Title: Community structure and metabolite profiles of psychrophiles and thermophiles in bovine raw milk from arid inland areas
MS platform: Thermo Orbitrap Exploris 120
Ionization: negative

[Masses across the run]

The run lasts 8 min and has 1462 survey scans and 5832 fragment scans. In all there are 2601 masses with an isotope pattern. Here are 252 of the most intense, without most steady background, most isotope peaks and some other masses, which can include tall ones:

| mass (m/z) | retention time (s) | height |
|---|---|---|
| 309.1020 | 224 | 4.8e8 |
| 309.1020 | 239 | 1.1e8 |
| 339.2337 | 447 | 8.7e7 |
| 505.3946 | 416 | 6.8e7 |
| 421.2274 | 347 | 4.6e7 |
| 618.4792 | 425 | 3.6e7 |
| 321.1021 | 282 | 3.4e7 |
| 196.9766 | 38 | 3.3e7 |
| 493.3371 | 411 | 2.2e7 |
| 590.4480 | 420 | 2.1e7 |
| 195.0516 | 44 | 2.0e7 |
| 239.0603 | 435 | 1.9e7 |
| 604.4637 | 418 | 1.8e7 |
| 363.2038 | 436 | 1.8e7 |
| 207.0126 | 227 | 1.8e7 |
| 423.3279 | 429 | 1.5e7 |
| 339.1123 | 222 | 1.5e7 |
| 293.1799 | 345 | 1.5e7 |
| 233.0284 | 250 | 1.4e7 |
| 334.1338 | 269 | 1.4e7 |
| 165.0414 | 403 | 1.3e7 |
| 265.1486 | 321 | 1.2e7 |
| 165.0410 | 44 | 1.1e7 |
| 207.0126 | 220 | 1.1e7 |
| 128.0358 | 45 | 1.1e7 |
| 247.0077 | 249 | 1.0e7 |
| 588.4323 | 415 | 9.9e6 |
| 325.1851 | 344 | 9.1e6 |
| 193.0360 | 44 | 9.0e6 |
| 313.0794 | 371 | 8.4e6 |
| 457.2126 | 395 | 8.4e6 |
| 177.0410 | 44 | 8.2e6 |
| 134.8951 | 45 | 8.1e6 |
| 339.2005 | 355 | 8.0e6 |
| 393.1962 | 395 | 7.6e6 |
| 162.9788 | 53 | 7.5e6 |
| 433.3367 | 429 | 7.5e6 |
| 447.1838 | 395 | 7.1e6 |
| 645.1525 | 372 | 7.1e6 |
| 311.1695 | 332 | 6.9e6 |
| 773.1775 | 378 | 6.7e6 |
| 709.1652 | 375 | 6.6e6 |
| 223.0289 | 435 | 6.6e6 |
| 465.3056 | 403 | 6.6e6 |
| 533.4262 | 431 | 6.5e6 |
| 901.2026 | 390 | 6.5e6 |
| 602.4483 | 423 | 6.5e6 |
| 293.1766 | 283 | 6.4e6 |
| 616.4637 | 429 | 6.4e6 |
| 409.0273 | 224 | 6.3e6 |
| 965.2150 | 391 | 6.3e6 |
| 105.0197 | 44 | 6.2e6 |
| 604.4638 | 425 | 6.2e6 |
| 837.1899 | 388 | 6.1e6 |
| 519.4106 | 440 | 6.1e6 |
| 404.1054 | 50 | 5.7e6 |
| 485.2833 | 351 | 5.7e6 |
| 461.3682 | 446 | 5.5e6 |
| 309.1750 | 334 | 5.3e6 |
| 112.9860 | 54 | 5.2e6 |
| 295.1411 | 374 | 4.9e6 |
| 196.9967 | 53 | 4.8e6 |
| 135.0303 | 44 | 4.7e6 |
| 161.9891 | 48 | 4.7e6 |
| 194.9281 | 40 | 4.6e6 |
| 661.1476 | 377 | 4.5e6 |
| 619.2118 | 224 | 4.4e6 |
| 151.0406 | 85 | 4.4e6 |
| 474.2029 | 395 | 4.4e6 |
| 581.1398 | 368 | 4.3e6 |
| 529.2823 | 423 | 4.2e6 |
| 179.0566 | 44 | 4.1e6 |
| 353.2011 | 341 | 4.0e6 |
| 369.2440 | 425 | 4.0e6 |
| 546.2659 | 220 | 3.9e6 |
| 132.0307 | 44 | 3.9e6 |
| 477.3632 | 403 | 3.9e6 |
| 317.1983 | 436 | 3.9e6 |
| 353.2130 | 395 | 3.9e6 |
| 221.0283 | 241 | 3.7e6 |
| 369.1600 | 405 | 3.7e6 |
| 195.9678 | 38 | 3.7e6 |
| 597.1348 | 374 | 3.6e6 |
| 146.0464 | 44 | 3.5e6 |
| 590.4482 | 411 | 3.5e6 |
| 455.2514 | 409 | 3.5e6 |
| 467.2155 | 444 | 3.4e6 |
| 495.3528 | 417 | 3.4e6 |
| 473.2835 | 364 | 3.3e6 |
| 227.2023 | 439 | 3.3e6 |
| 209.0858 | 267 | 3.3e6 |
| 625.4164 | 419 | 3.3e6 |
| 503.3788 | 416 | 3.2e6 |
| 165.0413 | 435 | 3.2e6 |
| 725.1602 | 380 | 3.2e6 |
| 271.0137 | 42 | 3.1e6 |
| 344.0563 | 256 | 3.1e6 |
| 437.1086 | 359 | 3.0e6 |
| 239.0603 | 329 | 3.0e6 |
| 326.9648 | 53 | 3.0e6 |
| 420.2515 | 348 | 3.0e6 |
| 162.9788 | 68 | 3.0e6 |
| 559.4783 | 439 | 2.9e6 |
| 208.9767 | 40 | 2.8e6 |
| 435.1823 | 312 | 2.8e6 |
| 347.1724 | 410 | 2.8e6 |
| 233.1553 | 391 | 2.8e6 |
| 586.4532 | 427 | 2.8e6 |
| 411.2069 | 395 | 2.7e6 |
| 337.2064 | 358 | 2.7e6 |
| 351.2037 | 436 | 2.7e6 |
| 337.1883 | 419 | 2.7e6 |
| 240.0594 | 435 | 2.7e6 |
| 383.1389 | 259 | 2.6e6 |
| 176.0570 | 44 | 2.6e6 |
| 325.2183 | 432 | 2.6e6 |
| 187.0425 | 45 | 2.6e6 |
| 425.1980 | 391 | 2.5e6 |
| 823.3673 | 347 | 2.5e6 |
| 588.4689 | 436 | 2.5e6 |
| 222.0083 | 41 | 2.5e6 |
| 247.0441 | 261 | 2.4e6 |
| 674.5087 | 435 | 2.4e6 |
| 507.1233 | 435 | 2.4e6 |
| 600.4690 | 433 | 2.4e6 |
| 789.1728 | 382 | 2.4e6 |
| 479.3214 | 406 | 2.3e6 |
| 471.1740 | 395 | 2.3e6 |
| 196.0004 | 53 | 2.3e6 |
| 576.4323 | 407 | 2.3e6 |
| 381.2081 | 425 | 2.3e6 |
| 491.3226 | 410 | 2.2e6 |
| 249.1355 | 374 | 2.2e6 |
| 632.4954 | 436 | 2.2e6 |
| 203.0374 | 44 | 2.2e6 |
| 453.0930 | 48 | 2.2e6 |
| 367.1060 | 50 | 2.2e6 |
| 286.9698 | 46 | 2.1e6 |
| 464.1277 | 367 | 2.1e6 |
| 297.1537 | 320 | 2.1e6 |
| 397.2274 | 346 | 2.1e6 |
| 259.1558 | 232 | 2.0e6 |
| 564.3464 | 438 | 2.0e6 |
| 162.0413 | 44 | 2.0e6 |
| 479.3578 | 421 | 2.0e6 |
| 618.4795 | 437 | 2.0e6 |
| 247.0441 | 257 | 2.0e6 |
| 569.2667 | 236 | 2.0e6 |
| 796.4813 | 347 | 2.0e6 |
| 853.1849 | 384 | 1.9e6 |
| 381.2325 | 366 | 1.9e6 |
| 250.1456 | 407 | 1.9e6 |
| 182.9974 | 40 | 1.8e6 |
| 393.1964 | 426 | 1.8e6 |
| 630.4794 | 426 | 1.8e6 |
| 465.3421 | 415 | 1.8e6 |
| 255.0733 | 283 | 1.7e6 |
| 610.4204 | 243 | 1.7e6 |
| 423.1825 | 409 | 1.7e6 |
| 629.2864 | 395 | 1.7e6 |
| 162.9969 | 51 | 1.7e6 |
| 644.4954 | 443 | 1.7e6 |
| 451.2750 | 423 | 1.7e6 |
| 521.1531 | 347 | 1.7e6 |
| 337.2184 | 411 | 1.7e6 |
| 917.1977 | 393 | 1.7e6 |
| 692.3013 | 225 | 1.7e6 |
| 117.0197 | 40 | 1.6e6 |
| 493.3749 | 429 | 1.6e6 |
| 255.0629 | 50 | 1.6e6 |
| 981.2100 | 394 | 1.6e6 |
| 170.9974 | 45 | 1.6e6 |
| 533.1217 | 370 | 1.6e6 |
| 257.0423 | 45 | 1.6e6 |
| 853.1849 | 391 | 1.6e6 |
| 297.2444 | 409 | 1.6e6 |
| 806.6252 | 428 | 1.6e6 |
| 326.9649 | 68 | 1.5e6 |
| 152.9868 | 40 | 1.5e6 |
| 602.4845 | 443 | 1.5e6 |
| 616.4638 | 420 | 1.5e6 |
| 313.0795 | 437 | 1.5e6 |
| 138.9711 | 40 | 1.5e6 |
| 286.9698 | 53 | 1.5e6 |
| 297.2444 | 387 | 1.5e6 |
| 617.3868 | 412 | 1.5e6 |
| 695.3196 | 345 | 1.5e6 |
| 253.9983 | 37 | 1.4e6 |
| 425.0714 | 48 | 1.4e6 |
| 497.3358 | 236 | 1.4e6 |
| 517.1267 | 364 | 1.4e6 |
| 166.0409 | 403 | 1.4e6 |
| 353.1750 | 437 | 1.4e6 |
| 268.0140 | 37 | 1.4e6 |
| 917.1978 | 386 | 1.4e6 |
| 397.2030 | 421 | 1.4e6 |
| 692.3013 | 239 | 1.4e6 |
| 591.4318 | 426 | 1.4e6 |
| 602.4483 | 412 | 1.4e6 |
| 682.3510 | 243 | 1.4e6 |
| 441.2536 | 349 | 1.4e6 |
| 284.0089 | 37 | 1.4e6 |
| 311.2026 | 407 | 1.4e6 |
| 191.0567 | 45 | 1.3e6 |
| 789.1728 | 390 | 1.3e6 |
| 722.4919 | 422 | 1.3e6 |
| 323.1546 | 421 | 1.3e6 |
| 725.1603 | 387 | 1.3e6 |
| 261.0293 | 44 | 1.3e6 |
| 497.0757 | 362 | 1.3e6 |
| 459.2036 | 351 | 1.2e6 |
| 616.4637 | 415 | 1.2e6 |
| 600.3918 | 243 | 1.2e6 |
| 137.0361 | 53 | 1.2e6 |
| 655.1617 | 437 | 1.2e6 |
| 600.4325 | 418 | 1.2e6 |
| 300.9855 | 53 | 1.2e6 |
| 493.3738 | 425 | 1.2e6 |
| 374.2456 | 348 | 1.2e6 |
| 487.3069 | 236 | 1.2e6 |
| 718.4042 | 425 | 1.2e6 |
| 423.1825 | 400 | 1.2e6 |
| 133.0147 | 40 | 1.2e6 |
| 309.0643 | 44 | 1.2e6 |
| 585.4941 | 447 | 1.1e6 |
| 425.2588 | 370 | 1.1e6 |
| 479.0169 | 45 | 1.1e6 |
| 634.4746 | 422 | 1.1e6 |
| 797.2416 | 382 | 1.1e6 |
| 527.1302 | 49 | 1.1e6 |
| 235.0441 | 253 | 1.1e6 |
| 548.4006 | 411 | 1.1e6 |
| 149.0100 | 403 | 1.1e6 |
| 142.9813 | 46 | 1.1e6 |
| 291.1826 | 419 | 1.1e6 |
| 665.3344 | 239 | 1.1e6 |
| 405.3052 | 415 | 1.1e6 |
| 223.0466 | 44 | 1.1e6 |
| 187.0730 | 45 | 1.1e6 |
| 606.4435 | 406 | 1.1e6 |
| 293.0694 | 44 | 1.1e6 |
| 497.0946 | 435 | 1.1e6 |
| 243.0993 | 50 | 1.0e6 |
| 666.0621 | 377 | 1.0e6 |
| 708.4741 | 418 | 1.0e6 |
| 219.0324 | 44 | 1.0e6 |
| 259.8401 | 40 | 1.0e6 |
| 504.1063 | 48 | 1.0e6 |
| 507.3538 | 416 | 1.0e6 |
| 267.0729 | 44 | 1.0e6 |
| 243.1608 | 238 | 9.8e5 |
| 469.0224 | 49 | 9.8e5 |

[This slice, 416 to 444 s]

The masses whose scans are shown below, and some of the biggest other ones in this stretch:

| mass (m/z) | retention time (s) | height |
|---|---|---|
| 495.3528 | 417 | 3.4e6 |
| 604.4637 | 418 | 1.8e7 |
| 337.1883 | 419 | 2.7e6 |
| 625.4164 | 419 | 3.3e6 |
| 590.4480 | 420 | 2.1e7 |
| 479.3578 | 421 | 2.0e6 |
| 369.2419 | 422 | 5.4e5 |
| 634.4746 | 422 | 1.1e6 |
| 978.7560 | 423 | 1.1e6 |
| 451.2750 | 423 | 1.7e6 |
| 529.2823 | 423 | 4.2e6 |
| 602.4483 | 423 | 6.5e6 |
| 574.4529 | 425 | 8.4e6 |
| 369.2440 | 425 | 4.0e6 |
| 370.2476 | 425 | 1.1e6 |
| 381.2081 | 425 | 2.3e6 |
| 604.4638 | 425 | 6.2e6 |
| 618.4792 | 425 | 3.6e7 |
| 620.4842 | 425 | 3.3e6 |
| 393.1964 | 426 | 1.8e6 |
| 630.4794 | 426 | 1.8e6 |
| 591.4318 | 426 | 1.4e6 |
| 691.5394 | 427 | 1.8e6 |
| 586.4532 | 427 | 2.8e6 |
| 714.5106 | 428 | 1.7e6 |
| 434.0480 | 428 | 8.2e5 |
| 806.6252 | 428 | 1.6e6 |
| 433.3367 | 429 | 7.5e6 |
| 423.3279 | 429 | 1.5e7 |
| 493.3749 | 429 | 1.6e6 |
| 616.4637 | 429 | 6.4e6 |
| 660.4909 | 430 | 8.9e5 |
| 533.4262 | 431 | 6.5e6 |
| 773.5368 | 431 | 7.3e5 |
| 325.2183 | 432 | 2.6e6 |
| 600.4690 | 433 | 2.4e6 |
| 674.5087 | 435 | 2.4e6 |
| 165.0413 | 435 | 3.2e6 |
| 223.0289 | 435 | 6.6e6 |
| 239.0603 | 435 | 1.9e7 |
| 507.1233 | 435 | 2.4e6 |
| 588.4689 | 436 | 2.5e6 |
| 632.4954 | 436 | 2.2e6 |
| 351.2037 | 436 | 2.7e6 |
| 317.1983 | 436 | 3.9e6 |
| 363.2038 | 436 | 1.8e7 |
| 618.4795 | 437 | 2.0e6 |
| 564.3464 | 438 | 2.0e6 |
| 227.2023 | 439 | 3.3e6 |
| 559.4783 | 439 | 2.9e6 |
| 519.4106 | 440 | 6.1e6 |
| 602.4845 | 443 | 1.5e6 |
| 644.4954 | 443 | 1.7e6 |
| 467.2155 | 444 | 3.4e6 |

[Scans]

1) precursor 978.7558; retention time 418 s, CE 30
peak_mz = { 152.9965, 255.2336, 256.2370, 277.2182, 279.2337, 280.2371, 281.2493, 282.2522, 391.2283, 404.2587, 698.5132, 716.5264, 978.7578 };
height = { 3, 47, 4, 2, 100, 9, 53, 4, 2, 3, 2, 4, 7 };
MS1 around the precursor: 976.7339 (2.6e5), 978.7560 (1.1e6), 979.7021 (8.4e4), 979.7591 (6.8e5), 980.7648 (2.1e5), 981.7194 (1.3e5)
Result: Ion C57H105NO9P-, likely [M-H]- of C57H106NO9P; structure open. Class: Glycerophospholipids.
Chance of each structure for C57H106NO9P [M-H]-:
  CCCCCC=CCC=CCCCCCCCC(=O)OC(COC(=O)CCCCCCCCCCCCCCC)COP(=O)(O)OCCNC(=O)CCCCCCCCCC=CCCCCCC (0.19)
  none of these (0.81)
Assigned peaks:
  m/z 255.2336 C16H31O2-
  m/z 279.2337 C18H31O2-
  m/z 281.2493 C18H33O2-
  m/z 978.7578 C57H105NO9P- (precursor)

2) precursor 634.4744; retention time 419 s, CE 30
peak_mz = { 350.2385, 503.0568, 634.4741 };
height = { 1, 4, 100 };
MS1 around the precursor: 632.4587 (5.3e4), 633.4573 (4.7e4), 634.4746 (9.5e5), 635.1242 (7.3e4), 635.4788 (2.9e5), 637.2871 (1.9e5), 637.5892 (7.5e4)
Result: Best ion formula, uncertain: C34H68NO7S-. This ion alone may not settle the call.

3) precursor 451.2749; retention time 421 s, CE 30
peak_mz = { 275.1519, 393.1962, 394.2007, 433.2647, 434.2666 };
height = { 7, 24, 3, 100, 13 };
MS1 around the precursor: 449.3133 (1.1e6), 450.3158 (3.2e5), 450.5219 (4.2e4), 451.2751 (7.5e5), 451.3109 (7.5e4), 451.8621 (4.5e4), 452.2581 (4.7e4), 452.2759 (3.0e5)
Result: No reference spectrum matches. Tentative formulas, best first: C23H39N4O3S-, score 0.13. Mass differences fit H2O to 433.2647.

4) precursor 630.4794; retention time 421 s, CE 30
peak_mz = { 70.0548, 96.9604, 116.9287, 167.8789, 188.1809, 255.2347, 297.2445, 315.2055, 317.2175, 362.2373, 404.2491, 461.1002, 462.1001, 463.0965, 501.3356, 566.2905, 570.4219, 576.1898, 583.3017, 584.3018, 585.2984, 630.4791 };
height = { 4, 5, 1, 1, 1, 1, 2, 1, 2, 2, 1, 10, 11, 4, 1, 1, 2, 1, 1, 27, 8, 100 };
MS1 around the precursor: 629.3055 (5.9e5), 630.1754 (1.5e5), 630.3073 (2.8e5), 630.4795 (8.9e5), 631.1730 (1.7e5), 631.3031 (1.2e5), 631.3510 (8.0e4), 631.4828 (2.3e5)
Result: Best ion formula, uncertain: C35H68NO6S-.

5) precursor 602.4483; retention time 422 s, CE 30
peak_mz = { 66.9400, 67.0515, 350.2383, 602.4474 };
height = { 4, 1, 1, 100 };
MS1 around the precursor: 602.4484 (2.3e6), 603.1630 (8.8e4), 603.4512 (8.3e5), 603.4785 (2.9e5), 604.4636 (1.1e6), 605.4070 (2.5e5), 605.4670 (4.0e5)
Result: Best ion formula, uncertain: C33H64NO6S-.

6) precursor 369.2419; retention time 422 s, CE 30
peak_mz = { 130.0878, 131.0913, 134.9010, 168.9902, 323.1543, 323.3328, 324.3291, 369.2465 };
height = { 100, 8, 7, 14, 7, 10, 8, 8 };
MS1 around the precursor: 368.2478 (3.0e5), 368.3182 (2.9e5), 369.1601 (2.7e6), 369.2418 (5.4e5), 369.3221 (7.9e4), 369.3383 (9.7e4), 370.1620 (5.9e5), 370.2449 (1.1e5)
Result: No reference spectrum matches. Tentative formulas, best first: C19H33N2O5-, score 0.09. The spectrum may be mixed.

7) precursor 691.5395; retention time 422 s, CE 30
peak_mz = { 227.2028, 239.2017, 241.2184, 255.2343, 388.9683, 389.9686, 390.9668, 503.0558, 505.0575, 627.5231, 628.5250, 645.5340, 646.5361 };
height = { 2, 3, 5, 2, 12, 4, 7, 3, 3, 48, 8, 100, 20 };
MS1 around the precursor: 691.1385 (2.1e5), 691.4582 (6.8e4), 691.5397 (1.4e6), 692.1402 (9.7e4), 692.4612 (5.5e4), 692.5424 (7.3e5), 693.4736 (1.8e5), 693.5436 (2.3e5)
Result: Likely inorganic or metal-containing ion.

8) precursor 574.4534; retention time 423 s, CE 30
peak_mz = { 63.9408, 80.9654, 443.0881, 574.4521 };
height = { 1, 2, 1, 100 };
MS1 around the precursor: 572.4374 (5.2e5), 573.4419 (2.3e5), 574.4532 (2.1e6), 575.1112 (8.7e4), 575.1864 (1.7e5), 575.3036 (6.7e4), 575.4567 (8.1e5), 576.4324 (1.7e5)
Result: Best ion formula, uncertain: C32H64NO5S-.
Chance of each structure for C32H65NO5S [M-H]-:
  2-(decanoylamino)-3-hydroxydocosane-1-sulfonic acid, CCCCCCCCCCCCCCCCCCCC(O)C(CS(=O)(=O)O)NC(=O)CCCCCCCCC (0.10)
  none of these (0.90)
Assigned peaks:
  m/z 80.9654 HO3S-
  m/z 574.4521 C32H64NO5S- (precursor)

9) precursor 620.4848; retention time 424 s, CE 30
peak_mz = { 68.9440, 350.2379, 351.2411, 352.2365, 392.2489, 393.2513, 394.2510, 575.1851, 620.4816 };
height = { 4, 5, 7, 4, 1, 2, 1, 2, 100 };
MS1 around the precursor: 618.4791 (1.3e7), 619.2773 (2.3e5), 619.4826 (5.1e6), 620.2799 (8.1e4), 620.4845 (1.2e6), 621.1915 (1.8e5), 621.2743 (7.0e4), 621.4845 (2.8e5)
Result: Best ion formula, uncertain: C34H68NO6S-. What was isolated is the M+2 isotope of that ion.

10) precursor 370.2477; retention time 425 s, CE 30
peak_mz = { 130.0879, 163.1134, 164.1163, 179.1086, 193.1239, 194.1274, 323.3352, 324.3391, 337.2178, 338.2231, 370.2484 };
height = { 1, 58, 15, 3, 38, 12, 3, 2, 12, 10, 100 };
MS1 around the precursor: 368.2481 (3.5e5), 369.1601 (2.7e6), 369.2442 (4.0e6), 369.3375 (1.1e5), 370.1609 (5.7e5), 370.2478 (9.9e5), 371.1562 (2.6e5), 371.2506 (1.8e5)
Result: Ion C24H33O3-, likely [M-H]- of C24H34O3; structure open. Class: Benzene and substituted derivatives. What was isolated is the M+1 isotope of that ion.

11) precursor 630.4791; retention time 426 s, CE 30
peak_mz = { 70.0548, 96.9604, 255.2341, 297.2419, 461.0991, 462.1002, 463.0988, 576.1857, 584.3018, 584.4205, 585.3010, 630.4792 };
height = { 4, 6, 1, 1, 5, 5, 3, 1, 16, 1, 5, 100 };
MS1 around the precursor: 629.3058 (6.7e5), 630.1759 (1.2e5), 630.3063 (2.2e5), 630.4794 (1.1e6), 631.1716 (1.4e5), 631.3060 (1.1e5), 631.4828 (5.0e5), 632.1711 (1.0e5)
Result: Best ion formula, uncertain: C35H68NO6S-.

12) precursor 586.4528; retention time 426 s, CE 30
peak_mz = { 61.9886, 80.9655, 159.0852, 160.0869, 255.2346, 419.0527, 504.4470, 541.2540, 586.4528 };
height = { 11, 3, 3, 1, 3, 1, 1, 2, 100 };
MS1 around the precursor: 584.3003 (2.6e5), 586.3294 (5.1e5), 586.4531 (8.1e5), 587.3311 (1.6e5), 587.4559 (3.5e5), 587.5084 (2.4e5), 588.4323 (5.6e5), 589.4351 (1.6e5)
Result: Best ion formula, uncertain: C33H64NO5S-. Class: Fatty Acyls.
Assigned peaks:
  m/z 80.9655 HO3S-
  m/z 159.0852 C8H15OS-
  m/z 255.2346 C16H31O2-
  m/z 504.4470 C29H62NO3S-
  m/z 586.4528 C33H64NO5S- (precursor)

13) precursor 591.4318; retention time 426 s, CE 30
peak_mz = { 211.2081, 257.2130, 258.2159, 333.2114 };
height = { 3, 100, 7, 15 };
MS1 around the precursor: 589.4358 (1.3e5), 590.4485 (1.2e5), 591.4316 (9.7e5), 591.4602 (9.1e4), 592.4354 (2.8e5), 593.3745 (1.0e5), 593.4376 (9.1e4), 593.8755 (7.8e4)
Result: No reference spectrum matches. Tentative formulas, best first: C34H60N2O4P-, score 0.09.

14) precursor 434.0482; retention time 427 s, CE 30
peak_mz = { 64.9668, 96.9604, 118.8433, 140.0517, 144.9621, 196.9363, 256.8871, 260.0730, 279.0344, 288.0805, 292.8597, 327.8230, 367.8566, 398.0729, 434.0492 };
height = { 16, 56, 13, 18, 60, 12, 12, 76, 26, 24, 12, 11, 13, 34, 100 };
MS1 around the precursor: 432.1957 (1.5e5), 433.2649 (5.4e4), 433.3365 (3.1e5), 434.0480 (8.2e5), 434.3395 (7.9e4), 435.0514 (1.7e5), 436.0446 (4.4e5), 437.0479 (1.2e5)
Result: [M-H]- of C23H15Cl2N3O2; a weak lead is O=C(Nc1ccccc1)c1cc2ccccc2c(N=Nc2cc(Cl)ccc2Cl)c1O or something close to it. Class: Naphthalenes.
Chance of each structure for C23H15Cl2N3O2 [M-H]-:
  O=C(Nc1ccccc1)c1cc2ccccc2c(N=Nc2cc(Cl)ccc2Cl)c1O (0.41)
  O=C(Nc1ccccc1)c1cc2ccccc2c(N=Nc2ccc(Cl)cc2Cl)c1O (in silico) (0.04)
  none of these (0.55)
Assigned peaks:
  m/z 140.0517 C10H6N-
  m/z 144.9621 C6H3Cl2-
  m/z 260.0730 C17H10NO2-
  m/z 279.0344 C16H8ClN2O-
  m/z 398.0729 C23H13ClN3O2-
  m/z 434.0492 C23H14Cl2N3O2- (precursor)

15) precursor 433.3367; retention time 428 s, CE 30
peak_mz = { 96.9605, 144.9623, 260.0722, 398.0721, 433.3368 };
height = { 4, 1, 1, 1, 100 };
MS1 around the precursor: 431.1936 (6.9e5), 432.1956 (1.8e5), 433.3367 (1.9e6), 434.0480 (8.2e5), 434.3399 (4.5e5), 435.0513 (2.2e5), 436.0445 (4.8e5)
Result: Best ion formula, uncertain: C24H49O4S-.
Assigned peaks:
  m/z 96.9605 HO4S-
  m/z 433.3368 C24H49O4S- (precursor)

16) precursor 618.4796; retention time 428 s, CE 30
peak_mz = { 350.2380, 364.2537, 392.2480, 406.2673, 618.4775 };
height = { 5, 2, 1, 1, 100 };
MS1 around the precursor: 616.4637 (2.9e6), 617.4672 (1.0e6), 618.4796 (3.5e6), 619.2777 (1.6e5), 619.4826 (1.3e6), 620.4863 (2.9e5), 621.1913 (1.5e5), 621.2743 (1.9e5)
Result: Ion C34H68NO6S-, likely [M-H]- of C34H69NO6S; structure open. Class: Fatty Acyls.
Chance of each structure for C34H69NO6S [M-H]-:
  Sulfobacin A, CC(C)CCCCCCCCCCCC(O)CC(=O)NC(CS(=O)(=O)O)C(O)CCCCCCCCCCCC(C)C (0.49)
  none of these (0.51)
Assigned peaks:
  m/z 350.2380 C17H36NO4S-
  m/z 364.2537 C18H38NO4S-
  m/z 392.2480 C19H38NO5S-
  m/z 618.4775 C34H68NO6S- (precursor)

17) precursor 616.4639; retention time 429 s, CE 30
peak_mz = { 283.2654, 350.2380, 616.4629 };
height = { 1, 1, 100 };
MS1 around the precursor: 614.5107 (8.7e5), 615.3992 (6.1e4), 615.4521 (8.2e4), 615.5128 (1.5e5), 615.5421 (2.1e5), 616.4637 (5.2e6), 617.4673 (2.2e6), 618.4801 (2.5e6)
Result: Ion C34H66NO6S-, likely [M-H]- of C34H67NO6S; structure open. Class: Fatty Acyls. This scan alone may not settle the call.
Chance of each structure for C34H67NO6S [M-H]-:
  Flavocristamide A, CC(C)CCCCCCCCCC=CC(O)C(CS(=O)(=O)O)NC(=O)CC(O)CCCCCCCCCCCC(C)C (0.35)
  CCCCCCCCCCCCC=CC(O)C(CS(=O)(=O)O)NC(=O)C(O)CCCCCCCCCCCCCCC (0.05)
  none of these (0.60)
Assigned peaks:
  m/z 283.2654 C18H35O2-
  m/z 350.2380 C17H36NO4S-
  m/z 616.4629 C34H66NO6S- (precursor)

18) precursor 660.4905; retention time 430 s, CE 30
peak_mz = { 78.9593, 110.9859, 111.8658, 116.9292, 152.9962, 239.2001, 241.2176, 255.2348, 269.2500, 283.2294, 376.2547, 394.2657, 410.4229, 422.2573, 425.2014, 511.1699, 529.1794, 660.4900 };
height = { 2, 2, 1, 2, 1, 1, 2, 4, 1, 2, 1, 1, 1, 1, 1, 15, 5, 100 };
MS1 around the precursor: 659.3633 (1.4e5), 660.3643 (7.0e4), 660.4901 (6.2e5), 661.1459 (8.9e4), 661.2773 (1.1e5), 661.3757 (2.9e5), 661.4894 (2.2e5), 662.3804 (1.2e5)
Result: Best ion formula, uncertain: C36H70NO7S-. This ion alone may not settle the call.

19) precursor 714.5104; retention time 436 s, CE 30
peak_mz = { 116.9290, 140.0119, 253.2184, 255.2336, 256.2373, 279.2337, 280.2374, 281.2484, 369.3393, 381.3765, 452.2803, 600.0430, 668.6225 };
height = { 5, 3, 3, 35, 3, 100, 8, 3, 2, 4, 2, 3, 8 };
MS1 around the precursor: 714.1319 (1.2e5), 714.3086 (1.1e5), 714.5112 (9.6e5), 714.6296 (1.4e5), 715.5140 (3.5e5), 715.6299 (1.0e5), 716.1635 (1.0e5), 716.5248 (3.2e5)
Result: [M-H]- of PE 16:0_18:2, C39H74NO8P (rule-based lipid annotation).
Assigned peaks:
  m/z 255.2336 C16H31O2-
  m/z 279.2337 C18H31O2-
  m/z 381.3765 C25H49O2-

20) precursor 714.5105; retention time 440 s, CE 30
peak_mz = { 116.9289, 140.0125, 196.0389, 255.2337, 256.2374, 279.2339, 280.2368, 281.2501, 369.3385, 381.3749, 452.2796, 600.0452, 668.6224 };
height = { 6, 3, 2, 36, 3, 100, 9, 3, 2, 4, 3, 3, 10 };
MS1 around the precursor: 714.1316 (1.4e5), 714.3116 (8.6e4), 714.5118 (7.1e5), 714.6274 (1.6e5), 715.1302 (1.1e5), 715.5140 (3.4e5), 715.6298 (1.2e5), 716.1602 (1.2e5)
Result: phosphatidylethanolamine; PE 16:0_18:2; C39H74NO8P; [M-H]-.
Assigned peaks:
  m/z 255.2337 C16H31O2-
  m/z 279.2339 C18H31O2-

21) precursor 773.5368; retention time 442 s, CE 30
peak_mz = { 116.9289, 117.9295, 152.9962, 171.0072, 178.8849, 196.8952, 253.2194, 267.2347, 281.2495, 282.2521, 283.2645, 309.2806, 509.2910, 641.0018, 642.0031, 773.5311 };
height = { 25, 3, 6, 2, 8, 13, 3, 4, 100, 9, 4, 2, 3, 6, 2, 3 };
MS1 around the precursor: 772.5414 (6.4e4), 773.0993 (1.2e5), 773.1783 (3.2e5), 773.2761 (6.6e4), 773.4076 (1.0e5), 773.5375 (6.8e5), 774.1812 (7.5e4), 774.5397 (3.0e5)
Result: The ion is C42H78O10P-. Class: Glycerophospholipids.
Assigned peaks:
  m/z 152.9962 C3H6O5P-
  m/z 281.2495 C18H33O2-
  m/z 283.2645 C18H35O2-
  m/z 773.5311 C42H78O10P- (precursor)

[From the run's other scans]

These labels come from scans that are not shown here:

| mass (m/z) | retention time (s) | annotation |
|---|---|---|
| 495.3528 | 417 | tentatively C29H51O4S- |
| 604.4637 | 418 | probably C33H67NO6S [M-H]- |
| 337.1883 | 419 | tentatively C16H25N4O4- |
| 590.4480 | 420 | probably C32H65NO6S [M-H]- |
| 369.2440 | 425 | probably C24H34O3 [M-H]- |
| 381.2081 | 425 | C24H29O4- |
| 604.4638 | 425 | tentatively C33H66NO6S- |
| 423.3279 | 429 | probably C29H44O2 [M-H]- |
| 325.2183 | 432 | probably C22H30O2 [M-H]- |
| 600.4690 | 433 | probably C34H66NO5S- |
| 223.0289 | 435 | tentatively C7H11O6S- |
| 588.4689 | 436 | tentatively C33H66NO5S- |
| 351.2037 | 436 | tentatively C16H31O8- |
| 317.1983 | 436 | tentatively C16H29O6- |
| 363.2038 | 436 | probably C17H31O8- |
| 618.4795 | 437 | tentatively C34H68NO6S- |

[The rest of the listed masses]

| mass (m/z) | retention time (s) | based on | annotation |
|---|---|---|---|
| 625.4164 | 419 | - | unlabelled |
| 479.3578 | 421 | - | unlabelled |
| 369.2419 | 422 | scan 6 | unlabelled |
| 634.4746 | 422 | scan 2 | tentatively C34H68NO7S- |
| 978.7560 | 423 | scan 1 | probably C57H106NO9P [M-H]- |
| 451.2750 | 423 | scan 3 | unlabelled |
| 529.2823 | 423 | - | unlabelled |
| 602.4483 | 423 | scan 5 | tentatively C33H64NO6S- |
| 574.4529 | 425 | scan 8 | tentatively C32H64NO5S- |
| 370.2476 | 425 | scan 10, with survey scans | probably an isotope peak of 369.2440 |
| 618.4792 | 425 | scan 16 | probably C34H69NO6S [M-H]- |
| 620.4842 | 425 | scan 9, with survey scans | probably an isotope peak of 618.4792 |
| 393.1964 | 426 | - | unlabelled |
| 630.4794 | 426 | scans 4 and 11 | tentatively C35H68NO6S- |
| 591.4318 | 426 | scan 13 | unlabelled |
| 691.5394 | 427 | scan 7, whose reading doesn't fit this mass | unlabelled |
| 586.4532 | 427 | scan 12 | tentatively C33H64NO5S- |
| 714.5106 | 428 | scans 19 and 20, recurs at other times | PE 16:0_18:2, C39H74NO8P [M-H]- (perhaps background, or a peak's tail) |
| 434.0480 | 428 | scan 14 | tentatively O=C(Nc1ccccc1)c1cc2ccccc2c(N=Nc2cc(Cl)ccc2Cl)c1O or an isomer, C23H15Cl2N3O2 [M-H]- |
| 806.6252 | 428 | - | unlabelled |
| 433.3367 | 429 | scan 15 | tentatively C24H49O4S- |
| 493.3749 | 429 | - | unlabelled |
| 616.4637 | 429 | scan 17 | probably C34H67NO6S [M-H]- |
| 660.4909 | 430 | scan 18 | tentatively C36H70NO7S- |
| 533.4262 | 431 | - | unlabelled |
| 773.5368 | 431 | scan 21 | C42H78O10P- |
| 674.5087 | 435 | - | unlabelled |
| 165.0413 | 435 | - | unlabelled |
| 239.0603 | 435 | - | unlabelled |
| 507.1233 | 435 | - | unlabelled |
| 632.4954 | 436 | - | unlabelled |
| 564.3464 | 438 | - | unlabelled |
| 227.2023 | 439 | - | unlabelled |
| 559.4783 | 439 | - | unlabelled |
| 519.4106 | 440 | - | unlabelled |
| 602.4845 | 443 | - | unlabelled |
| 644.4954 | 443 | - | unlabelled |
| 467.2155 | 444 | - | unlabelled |